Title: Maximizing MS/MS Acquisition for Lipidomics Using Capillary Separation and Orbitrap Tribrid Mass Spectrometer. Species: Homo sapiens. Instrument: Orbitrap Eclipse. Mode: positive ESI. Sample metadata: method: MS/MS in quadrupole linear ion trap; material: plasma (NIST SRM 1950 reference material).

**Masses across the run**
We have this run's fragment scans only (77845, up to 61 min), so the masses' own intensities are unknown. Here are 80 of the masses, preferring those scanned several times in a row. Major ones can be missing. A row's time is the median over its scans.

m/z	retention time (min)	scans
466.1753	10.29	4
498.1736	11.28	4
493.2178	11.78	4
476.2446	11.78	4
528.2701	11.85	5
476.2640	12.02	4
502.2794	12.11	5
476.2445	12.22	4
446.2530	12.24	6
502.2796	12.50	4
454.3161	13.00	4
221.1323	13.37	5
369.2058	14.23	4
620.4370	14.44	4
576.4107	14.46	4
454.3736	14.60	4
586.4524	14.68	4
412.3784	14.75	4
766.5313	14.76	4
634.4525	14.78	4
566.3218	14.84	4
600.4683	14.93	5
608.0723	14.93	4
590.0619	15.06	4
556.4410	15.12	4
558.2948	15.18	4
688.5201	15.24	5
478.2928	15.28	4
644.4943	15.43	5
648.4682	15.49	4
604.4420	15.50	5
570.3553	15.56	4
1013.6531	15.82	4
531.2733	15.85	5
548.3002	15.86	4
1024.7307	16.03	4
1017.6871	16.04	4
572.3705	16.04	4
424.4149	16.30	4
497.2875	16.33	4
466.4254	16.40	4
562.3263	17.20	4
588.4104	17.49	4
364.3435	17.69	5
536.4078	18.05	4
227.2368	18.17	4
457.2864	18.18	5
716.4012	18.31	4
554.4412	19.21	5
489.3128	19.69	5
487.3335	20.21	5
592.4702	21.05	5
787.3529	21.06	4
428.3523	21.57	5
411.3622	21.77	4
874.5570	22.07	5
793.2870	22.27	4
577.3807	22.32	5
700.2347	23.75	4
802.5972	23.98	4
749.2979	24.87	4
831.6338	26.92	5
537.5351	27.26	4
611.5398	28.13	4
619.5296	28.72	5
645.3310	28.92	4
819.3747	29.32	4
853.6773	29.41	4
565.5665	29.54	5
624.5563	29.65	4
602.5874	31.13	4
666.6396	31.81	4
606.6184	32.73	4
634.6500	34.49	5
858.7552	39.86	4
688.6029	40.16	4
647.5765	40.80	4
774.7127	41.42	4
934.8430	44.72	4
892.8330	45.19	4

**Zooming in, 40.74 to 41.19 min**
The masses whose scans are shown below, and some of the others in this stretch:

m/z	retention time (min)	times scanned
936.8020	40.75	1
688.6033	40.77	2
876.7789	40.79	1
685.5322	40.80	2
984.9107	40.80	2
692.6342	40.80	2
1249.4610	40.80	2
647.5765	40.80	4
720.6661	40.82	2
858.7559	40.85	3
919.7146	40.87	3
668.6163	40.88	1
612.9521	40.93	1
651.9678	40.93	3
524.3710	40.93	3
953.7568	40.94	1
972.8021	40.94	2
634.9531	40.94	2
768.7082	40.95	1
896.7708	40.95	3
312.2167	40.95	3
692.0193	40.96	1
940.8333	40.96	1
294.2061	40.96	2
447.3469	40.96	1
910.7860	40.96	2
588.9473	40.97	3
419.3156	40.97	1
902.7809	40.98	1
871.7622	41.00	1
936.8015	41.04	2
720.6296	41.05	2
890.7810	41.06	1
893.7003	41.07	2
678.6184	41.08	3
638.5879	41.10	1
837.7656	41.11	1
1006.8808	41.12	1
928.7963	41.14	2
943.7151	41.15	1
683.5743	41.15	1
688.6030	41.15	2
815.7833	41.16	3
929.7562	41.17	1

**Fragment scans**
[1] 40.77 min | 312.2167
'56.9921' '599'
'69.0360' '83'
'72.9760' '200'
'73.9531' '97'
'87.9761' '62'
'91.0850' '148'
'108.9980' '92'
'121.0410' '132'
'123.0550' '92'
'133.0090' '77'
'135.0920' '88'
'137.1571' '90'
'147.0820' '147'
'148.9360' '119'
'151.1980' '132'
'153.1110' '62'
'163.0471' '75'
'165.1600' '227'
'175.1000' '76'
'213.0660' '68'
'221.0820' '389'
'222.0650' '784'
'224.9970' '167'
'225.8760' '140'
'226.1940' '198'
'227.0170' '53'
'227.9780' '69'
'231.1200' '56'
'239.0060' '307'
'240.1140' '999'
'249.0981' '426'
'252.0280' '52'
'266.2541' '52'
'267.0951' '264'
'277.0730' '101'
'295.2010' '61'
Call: Ion formula probably C17H30NO4+. Some main peaks are unassigned, so the spectrum may be mixed.

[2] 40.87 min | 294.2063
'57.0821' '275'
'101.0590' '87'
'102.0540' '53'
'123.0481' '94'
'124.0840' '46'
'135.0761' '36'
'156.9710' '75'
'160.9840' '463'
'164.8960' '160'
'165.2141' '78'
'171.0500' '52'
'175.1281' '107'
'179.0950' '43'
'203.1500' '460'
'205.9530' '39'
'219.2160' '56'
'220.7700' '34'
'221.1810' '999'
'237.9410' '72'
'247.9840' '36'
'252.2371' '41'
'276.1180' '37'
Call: Ion formula probably C17H28NO3+. Some main peaks are unassigned, so the spectrum may be mixed.

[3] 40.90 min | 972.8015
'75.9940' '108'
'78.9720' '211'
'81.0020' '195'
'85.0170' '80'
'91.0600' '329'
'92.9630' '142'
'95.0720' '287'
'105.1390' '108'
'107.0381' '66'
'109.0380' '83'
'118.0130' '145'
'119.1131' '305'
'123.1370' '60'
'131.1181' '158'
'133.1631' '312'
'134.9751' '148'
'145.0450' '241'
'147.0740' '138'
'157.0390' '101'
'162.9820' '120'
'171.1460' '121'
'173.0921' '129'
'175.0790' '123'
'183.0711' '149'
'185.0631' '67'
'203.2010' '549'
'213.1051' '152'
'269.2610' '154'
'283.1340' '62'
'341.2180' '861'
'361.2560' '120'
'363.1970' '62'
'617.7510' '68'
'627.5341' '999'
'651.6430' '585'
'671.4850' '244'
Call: Ion formula C63H106NO6+; adduct and structure open.

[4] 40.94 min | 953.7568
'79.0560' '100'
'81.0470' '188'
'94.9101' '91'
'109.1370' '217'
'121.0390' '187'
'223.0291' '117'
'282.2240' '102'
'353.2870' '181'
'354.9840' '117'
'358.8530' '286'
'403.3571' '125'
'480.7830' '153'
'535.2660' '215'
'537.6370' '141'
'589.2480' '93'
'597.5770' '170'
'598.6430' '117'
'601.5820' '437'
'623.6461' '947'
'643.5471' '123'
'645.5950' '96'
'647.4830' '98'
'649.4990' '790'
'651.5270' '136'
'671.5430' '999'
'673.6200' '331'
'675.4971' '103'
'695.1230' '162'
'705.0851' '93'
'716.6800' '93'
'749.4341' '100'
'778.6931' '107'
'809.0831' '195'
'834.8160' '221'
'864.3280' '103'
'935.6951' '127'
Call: Ion formula C61H102NaO6+; adduct and structure open. Another ion of the same compound would help confirm this.

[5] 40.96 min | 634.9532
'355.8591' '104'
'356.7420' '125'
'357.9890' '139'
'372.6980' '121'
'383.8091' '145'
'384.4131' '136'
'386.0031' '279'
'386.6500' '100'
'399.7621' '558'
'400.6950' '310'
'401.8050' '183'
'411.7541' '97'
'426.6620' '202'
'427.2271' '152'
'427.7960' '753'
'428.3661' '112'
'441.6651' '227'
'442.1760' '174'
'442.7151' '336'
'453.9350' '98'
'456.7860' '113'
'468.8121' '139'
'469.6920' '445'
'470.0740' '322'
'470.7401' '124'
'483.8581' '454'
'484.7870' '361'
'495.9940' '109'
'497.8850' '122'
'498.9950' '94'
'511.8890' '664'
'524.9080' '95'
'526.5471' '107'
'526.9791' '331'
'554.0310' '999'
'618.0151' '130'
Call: Likely inorganic or metal-containing ion.

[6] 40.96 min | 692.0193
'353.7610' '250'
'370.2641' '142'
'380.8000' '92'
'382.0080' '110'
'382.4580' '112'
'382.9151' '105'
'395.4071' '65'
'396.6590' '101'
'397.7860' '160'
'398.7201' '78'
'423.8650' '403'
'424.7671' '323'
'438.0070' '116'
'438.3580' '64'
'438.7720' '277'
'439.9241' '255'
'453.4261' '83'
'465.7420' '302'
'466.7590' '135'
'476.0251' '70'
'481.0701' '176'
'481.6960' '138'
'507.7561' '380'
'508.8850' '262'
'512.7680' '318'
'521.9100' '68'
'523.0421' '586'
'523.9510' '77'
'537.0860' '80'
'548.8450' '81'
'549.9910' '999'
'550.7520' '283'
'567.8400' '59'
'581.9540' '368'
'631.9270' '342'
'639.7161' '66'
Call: Likely inorganic or metal-containing ion.

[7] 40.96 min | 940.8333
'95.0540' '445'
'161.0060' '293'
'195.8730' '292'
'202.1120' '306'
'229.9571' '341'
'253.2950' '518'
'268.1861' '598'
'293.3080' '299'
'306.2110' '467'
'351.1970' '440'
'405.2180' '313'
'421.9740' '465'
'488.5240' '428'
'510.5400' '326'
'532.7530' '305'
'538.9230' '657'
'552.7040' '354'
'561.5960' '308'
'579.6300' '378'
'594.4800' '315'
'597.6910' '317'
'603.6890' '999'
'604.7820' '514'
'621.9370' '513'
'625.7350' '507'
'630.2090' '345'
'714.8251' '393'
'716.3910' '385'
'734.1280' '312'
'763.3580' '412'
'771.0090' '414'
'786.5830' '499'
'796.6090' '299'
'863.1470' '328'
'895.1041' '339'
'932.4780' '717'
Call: Ion formula probably C60H110NO6+.

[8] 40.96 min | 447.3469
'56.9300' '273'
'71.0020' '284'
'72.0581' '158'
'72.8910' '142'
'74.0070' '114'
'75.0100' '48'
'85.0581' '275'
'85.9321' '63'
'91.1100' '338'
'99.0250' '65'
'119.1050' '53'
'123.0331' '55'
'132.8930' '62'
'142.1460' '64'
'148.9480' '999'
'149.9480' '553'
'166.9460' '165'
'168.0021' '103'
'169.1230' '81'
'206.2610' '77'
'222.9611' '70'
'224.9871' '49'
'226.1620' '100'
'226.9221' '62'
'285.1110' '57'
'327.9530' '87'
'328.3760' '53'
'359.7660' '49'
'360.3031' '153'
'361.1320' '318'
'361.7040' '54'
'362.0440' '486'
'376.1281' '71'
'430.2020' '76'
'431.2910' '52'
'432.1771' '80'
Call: Ion formula probably C28H47O4+. Some main peaks are unassigned, so the spectrum may be mixed.

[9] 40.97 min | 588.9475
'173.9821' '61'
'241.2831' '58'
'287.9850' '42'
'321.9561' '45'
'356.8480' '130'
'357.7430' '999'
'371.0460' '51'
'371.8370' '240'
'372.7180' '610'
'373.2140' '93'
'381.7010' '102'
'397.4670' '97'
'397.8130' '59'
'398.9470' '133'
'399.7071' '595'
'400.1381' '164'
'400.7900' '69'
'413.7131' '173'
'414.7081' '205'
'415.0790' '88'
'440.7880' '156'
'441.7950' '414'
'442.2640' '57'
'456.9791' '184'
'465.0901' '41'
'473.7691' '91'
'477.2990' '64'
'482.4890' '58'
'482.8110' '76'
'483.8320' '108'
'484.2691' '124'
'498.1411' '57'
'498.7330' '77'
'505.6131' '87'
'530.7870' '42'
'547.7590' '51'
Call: Likely inorganic or metal-containing ion.

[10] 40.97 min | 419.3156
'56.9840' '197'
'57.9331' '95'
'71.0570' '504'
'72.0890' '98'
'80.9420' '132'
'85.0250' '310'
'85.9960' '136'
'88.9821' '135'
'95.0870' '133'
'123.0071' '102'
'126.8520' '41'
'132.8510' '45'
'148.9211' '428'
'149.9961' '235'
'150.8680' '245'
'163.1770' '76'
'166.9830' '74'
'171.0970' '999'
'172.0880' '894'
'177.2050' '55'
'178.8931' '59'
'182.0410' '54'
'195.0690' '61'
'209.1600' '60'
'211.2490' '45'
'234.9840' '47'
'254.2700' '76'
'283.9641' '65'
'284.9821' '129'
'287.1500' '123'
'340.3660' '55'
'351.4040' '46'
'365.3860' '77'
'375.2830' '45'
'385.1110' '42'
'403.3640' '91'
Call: Ion formula probably C26H43O4+. Some main peaks are unassigned, so the spectrum may be mixed.

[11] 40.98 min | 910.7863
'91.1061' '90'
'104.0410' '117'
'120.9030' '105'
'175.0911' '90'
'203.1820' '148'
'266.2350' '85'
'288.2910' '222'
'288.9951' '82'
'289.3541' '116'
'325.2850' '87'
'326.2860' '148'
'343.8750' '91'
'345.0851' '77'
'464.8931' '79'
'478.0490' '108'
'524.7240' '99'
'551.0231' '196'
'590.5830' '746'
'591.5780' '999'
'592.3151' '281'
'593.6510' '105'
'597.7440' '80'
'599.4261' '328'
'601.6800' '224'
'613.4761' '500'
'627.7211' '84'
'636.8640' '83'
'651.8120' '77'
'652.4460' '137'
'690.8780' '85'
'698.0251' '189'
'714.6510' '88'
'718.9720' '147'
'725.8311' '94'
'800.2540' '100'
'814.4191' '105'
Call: Ion formula probably C58H104NO6+.

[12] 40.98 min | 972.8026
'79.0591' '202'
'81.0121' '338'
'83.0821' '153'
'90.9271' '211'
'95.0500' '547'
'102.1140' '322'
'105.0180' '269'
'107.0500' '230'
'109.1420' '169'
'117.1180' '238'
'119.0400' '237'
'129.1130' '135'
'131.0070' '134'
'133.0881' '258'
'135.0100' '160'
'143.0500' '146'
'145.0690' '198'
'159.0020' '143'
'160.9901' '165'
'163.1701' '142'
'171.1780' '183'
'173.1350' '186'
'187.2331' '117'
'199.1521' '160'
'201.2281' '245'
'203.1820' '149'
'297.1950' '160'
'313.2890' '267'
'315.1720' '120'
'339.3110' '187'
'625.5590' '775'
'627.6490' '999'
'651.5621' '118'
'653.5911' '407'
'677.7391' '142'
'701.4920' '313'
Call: Ion formula probably C63H106NO6+.

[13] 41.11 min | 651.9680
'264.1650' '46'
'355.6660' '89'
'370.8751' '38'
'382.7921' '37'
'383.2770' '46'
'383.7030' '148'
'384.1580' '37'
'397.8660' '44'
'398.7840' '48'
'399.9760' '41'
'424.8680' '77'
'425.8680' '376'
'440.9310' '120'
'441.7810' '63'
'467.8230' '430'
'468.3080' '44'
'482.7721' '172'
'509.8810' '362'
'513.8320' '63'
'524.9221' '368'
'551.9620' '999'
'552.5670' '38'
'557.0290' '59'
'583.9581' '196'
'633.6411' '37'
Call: Likely inorganic or metal-containing ion.

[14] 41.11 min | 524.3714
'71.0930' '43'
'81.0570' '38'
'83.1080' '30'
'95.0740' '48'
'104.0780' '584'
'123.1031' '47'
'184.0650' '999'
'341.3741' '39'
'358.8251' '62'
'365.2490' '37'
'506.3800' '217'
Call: Ion formula probably C26H55NO7P+. Class: Glycerophospholipids.

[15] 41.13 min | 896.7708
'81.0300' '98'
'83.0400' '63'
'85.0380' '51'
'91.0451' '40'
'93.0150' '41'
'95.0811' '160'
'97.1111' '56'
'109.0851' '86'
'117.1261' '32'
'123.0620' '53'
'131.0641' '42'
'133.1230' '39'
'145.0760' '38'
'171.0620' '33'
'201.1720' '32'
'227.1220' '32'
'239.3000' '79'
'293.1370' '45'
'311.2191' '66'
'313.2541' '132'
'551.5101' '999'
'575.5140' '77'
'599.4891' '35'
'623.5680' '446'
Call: Ion formula probably C57H102NO6+.

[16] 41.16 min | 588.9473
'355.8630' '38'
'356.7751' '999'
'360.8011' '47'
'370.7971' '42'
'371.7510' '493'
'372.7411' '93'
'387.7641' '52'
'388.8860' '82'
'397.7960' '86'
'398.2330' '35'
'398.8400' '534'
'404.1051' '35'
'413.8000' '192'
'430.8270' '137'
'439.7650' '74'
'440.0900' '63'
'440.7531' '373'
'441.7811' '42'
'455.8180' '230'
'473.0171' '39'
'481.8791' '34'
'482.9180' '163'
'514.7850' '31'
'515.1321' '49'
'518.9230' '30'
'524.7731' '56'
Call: Likely inorganic or metal-containing ion.

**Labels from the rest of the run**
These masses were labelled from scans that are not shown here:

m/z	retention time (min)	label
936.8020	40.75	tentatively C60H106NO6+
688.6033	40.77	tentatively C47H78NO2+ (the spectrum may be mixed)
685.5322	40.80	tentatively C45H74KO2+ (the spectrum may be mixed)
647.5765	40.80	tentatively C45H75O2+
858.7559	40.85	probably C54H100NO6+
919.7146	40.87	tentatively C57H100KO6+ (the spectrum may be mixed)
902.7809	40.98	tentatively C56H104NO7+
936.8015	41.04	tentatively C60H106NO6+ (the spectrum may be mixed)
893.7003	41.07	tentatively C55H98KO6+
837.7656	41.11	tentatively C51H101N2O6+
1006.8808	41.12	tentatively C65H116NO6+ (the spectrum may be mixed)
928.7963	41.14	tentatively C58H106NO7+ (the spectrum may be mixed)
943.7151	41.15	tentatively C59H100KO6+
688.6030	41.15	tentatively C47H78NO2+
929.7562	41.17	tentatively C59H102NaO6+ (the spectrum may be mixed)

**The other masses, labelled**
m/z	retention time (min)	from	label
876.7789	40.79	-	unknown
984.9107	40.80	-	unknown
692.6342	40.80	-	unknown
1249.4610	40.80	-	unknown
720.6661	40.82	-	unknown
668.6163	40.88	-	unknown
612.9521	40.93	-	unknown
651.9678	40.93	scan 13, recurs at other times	probably an inorganic or metal-containing ion (perhaps background, or a peak's tail)
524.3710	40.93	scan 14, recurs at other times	tentatively C26H55NO7P+ (perhaps background, or a peak's tail)
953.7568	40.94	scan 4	probably C61H102NaO6+
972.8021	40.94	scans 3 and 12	probably C63H106NO6+
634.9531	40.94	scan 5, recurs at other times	probably an inorganic or metal-containing ion (perhaps background, or a peak's tail)
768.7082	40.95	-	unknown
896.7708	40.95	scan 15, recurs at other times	tentatively C57H102NO6+ (perhaps background, or a peak's tail)
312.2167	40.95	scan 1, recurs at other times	tentatively C17H30NO4+ (the spectrum may be mixed) (perhaps background, or a peak's tail)
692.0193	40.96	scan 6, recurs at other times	probably an inorganic or metal-containing ion (perhaps background, or a peak's tail)
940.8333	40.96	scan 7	tentatively C60H110NO6+
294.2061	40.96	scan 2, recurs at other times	tentatively C17H28NO3+ (the spectrum may be mixed) (perhaps background, or a peak's tail)
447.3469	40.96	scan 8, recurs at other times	tentatively C28H47O4+ (the spectrum may be mixed) (perhaps background, or a peak's tail)
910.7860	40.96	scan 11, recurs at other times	tentatively C58H104NO6+ (perhaps background, or a peak's tail)
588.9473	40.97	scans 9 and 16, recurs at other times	probably an inorganic or metal-containing ion (perhaps background, or a peak's tail)
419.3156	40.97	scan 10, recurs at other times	tentatively C26H43O4+ (the spectrum may be mixed) (perhaps background, or a peak's tail)
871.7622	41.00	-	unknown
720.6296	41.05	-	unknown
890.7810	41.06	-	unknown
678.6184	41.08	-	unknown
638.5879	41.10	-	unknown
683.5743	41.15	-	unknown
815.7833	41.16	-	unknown